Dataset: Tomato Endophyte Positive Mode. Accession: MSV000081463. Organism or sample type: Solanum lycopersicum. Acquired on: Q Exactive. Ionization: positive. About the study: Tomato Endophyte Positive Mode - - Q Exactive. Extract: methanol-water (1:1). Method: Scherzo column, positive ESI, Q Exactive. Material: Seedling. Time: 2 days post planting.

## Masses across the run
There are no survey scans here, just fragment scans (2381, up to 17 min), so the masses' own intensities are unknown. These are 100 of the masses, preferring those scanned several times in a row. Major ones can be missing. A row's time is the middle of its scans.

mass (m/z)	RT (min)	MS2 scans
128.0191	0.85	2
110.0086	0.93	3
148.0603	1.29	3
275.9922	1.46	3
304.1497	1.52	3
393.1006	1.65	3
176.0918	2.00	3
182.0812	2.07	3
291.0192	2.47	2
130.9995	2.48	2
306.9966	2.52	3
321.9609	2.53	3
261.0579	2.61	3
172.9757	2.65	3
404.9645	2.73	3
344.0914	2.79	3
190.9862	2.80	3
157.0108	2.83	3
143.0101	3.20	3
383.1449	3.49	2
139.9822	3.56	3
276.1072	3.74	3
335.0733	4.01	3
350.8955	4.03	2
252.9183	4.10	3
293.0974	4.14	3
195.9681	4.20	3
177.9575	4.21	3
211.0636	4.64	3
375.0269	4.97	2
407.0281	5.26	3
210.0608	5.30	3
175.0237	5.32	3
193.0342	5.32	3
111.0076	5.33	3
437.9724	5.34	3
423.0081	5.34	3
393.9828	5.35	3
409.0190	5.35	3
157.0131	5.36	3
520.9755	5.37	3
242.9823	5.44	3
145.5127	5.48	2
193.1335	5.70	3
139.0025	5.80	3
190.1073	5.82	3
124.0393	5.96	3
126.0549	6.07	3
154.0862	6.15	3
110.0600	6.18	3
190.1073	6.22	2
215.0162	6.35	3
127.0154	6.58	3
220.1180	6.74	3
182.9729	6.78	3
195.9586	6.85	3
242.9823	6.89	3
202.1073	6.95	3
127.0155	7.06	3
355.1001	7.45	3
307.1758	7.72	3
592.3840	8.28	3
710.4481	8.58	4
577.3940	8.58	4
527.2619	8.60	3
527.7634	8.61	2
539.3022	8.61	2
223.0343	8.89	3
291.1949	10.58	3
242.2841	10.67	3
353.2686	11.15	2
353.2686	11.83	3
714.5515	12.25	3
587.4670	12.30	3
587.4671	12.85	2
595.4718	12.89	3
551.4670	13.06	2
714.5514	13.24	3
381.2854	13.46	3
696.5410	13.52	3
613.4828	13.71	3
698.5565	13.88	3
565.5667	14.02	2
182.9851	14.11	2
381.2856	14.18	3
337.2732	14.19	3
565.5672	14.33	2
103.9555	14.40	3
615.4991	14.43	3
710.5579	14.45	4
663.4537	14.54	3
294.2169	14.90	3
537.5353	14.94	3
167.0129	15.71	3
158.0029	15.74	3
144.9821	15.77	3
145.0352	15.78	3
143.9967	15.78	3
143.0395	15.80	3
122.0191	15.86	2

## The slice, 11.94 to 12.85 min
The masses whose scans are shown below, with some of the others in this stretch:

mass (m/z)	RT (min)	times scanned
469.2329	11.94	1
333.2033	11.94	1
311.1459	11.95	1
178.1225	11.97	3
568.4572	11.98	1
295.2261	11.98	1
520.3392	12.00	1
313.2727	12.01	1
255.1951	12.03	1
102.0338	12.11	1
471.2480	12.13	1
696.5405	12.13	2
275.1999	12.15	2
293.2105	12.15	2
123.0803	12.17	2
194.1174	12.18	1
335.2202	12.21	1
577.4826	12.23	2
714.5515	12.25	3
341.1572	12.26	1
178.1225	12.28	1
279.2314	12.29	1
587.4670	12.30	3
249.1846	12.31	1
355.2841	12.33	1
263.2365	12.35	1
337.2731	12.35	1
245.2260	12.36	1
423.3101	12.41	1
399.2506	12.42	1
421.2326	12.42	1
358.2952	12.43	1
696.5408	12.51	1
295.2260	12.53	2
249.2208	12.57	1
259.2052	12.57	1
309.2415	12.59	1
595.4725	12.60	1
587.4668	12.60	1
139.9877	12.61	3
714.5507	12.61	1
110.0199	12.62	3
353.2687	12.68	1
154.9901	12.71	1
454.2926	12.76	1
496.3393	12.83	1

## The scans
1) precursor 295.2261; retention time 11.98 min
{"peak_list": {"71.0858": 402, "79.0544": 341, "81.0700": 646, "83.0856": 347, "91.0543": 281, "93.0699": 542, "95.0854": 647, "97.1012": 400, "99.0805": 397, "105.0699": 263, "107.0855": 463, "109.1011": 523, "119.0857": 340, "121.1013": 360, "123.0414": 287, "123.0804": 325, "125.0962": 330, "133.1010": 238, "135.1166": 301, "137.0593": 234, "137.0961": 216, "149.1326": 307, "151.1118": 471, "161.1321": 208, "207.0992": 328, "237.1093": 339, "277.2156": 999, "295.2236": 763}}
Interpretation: Assigned ions: 277.2156 C18H29O2+, 95.0854 C7H11+, 81.0700 C6H9+. Ion formula C18H31O3+; adduct and structure open.

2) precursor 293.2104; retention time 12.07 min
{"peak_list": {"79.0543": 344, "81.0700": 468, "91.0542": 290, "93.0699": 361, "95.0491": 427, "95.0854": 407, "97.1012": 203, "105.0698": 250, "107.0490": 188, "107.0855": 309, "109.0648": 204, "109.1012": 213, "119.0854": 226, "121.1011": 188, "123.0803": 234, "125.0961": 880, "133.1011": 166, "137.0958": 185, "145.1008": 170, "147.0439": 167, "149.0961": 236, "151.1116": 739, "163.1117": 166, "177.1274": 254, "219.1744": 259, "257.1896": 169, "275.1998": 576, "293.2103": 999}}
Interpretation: Assigned ions: 275.1998 C18H27O2+, 151.1116 C10H15O+, 125.0961 C8H13O+, 81.0700 C6H9+. Ion formula C18H29O3+; adduct and structure open. Likely class: Fatty Acyls.

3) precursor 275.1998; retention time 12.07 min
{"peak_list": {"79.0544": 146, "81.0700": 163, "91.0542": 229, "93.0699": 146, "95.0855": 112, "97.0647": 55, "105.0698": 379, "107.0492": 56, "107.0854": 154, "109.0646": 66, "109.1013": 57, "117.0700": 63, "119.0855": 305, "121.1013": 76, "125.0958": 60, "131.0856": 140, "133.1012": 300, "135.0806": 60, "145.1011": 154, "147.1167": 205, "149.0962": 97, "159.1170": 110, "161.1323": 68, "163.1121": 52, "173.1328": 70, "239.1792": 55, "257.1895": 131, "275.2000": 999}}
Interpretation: Fragments: 133.1012 C10H13+, 119.0855 C9H11+, 105.0698 C8H9+, 91.0542 C7H7+. Ion formula C18H27O2+; adduct and structure open. Likely class: Fatty Acyls. Possibly formed in the source.

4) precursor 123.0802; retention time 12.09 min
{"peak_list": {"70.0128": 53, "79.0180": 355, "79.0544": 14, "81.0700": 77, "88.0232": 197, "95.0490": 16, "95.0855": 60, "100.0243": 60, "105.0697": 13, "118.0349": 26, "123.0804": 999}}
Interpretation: Peaks explained: 95.0855 C7H11+, 95.0490 C6H7O+, 81.0700 C6H9+, 79.0180 C5H3O+. Ion C8H11O+, likely [M+H]+ of C8H10O; structure open.
Possible structures for C8H10O [M+H]+ (probability):
13% 4-Ethylphenol, CCc1ccc(O)cc1
5% 1-Phenylethanol, CC(O)c1ccccc1
4% 2-Methylbenzyl alcohol, Cc1ccccc1CO
3% 2,6-Xylenol, Cc1cccc(C)c1O
75% other

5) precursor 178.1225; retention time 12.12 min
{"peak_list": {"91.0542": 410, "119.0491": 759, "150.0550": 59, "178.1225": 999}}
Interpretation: Assigned product ions: 119.0491 C8H7O+, 91.0542 C7H7+. Ion formula C11H16NO+; adduct and structure open.
Possible structures for C11H16NO [M]+ (probability):
12% [(E)-2-(4-hydroxyphenyl)ethenyl]-trimethylazanium, C[N+](C)(C)C=Cc1ccc(O)cc1
10% trimethyl(phenacyl)azanium, C[N+](C)(C)CC(=O)c1ccccc1
6% trimethyl-(4-methylbenzoyl)azanium, Cc1ccc(C(=O)[N+](C)(C)C)cc1
5% (2-formylphenyl)methyl-trimethylazanium, C[N+](C)(C)Cc1ccccc1C=O
67% other

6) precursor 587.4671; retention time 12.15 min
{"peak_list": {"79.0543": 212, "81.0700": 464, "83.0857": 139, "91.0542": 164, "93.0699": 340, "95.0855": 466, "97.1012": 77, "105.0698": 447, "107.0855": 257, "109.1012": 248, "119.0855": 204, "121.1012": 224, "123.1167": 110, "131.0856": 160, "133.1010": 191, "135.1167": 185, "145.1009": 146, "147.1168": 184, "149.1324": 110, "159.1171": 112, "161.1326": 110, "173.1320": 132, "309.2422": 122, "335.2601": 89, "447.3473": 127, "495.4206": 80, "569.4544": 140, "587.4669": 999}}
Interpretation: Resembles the [M+H]+ spectrum of DG 36:6 (m/z 613.4827); the precursor differs by -C2H2. Formula C37H62O5, [M+H]+. Reads as C2H2 fewer. Treat the relationship as a lead only.

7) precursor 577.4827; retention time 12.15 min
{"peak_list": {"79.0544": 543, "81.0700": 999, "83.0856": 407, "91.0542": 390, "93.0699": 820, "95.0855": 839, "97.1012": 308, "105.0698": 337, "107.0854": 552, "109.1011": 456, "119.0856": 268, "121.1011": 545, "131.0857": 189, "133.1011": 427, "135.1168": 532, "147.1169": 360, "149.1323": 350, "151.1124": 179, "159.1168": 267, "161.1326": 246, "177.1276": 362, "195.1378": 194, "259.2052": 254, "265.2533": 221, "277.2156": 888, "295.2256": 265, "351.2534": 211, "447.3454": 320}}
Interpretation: Tentative composition C36H65O5+. This scan alone may not settle the call.

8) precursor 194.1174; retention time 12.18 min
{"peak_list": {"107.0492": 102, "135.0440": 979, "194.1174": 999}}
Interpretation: Fragment formulas: 135.0440 C8H7O2+, 107.0492 C7H7O+. Ion formula C11H16NO2+; adduct and structure open.

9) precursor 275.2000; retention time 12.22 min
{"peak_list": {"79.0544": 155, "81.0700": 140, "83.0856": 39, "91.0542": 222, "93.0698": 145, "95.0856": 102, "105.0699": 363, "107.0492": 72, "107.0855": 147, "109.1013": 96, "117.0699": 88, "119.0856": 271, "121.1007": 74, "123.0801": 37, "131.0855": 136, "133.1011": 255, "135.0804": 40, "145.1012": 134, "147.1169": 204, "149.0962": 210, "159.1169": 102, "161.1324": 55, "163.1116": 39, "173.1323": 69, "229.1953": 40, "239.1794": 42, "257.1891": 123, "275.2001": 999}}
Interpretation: Ion formula C18H27O2+; adduct and structure open. Likely class: Fatty Acyls.

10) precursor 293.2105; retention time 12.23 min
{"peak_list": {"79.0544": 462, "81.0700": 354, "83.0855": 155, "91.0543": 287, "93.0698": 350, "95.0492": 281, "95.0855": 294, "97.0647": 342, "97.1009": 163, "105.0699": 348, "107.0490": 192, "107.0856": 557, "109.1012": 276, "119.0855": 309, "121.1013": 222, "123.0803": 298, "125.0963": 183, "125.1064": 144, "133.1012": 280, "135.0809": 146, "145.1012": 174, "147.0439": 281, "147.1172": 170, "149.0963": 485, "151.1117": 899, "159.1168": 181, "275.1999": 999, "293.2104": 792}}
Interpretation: Assigned ions: 275.1999 C18H27O2+, 151.1117 C10H15O+, 107.0856 C8H11+. Ion formula C18H29O3+; adduct and structure open. Likely class: Fatty Acyls.

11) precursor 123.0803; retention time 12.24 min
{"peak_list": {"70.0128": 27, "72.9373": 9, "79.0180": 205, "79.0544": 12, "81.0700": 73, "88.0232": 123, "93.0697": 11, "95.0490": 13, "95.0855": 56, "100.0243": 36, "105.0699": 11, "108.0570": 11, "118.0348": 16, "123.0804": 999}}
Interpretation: Fragments: 105.0699 C8H9+, 95.0855 C7H11+, 95.0490 C6H7O+, 81.0700 C6H9+, 79.0544 C6H7+, 79.0180 C5H3O+. Ion formula C8H11O+; adduct and structure open. Possibly formed in the source.

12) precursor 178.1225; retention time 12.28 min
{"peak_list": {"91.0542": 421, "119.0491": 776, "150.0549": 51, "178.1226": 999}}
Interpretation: Fragments: 119.0491 C8H7O+, 91.0542 C7H7+. Ion formula C11H16NO+; adduct and structure open.
Possible structures for C11H16NO [M]+ (probability):
12% [(E)-2-(4-hydroxyphenyl)ethenyl]-trimethylazanium, C[N+](C)(C)C=Cc1ccc(O)cc1
10% trimethyl(phenacyl)azanium, C[N+](C)(C)CC(=O)c1ccccc1
6% trimethyl-(4-methylbenzoyl)azanium, Cc1ccc(C(=O)[N+](C)(C)C)cc1
5% (2-formylphenyl)methyl-trimethylazanium, C[N+](C)(C)Cc1ccccc1C=O
67% other

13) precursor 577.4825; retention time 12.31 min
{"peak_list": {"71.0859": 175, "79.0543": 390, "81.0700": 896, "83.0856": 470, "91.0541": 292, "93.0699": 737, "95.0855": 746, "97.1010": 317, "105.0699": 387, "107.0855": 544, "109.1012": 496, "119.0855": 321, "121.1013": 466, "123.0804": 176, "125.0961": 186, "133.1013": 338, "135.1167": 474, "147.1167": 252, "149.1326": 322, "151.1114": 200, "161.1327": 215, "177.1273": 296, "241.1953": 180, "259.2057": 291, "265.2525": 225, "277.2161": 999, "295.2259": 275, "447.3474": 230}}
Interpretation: Peaks explained: 277.2161 C18H29O2+, 95.0855 C7H11+, 93.0699 C7H9+, 81.0700 C6H9+. Precursor ion composition C36H65O5+; no structure assigned.

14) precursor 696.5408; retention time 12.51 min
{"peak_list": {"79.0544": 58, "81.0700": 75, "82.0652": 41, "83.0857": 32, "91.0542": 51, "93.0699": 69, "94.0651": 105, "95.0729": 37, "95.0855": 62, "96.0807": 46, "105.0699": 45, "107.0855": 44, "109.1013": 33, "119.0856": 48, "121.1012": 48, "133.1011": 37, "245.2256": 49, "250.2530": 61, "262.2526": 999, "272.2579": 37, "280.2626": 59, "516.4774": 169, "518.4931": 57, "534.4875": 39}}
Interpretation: Neutral losses: C6H12O6 to 516.4774. Fragment formulas: 516.4774 C34H62NO2+, 262.2526 C18H32N+, 94.0651 C6H8N+, 81.0700 C6H9+. Tentatively the lipid HexCer 34:3;O2 (C40H73NO8, [M+H]+).

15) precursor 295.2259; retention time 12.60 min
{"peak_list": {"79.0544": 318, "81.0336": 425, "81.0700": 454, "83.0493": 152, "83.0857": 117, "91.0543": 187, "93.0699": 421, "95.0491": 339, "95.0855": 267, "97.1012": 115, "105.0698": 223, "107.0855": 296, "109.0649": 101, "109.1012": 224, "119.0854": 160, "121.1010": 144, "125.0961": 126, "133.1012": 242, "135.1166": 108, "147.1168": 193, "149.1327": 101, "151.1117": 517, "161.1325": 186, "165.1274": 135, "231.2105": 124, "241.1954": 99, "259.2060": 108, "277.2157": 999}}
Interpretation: Neutral losses: H2O to 277.2157, 2 H2O to 259.2060, CH2O2 + H2O to 231.2105. Assigned ions: 277.2157 C18H29O2+, 151.1117 C10H15O+. Tentatively the lipid FA 18:3;O (C18H30O3, [M+H]+).

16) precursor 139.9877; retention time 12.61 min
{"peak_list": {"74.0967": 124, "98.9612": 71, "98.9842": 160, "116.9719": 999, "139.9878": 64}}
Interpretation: Reads as inorganic or metal-containing ion.

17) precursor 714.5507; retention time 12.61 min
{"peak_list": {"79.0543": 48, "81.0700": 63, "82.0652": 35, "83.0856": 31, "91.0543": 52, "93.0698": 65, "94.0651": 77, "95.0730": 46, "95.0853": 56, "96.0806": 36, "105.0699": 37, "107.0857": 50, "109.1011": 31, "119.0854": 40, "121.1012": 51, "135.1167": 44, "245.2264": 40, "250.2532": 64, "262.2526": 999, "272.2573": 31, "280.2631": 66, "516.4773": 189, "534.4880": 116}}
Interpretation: Neutral losses: C6H12O6 to 534.4880. Assigned product ions: 534.4880 C34H64NO3+, 516.4773 C34H62NO2+, 262.2526 C18H32N+, 94.0651 C6H8N+. Tentatively the lipid HexCer 34:2;O3 (C40H75NO9, [M+H]+).

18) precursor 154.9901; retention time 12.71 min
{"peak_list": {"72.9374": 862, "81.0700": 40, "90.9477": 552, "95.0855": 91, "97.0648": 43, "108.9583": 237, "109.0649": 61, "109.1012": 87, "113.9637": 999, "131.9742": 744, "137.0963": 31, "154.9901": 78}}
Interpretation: Reads as inorganic or metal-containing ion.

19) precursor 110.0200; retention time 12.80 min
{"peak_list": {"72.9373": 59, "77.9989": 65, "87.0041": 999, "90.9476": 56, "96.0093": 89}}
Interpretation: Reads as inorganic or metal-containing ion.

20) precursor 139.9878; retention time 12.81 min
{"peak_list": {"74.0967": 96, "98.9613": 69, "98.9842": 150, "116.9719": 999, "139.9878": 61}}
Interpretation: Reads as inorganic or metal-containing ion.

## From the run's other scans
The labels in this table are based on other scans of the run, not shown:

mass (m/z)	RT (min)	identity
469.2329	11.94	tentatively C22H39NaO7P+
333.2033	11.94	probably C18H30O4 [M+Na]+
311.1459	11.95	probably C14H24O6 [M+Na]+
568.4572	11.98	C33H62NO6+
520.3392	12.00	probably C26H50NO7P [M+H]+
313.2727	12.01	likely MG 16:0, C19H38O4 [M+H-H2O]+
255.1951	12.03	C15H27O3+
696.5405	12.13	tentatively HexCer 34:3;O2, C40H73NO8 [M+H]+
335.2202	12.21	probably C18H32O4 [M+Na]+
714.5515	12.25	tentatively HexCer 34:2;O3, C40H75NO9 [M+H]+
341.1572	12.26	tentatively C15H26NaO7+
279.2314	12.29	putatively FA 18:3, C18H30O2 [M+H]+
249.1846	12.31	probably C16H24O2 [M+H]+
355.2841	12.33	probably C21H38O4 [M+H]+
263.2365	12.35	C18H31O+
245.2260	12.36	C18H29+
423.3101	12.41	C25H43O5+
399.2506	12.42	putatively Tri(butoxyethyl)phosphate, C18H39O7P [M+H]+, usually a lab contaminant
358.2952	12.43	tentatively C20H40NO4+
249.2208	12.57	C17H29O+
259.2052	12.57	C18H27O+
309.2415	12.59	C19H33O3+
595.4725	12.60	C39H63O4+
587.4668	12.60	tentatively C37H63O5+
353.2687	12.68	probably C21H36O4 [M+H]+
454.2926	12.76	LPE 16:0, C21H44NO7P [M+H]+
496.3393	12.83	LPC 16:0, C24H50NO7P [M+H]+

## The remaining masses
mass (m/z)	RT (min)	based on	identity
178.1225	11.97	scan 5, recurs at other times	C11H16NO+ (perhaps background, or a peak's tail)
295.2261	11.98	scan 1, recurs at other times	C18H31O3+ (perhaps background, or a peak's tail)
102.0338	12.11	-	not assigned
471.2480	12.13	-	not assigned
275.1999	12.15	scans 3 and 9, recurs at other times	C18H27O2+ (perhaps background, or a peak's tail)
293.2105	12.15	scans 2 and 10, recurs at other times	C18H29O3+ (perhaps background, or a peak's tail)
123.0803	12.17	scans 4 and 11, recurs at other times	probably C8H10O [M+H]+ (perhaps background, or a peak's tail)
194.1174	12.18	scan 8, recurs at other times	C11H16NO2+ (perhaps background, or a peak's tail)
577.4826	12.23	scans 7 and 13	tentatively C36H65O5+
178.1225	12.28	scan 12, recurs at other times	C11H16NO+ (perhaps background, or a peak's tail)
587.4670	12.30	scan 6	probably C37H62O5 [M+H]+
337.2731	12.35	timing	probably [M+H-H2O]+ of the molecule that gives 355.2841 (C21H38O4)
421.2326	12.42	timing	probably [M+Na]+ of the molecule that gives 399.2506 (putatively Tri(butoxyethyl)phosphate), usually a lab contaminant
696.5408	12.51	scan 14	tentatively HexCer 34:3;O2, C40H73NO8 [M+H]+
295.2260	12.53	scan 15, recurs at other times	tentatively FA 18:3;O, C18H30O3 [M+H]+ (perhaps background, or a peak's tail)
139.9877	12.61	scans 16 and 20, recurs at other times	probably an inorganic or metal-containing ion (perhaps background, or a peak's tail)
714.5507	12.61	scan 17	tentatively HexCer 34:2;O3, C40H75NO9 [M+H]+
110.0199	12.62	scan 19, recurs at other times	probably an inorganic or metal-containing ion (perhaps background, or a peak's tail)
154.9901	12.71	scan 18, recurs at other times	probably an inorganic or metal-containing ion (perhaps background, or a peak's tail)

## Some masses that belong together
- At 12.33 min, 2 masses probably come from one molecule, C21H38O4: 355.2841 [M+H]+ and 337.2731 [M+H-H2O]+.
- At 12.42 min, 2 masses probably come from one molecule, putatively Tri(butoxyethyl)phosphate (C18H39O7P), usually a lab contaminant: 399.2506 [M+H]+ and 421.2326 [M+Na]+.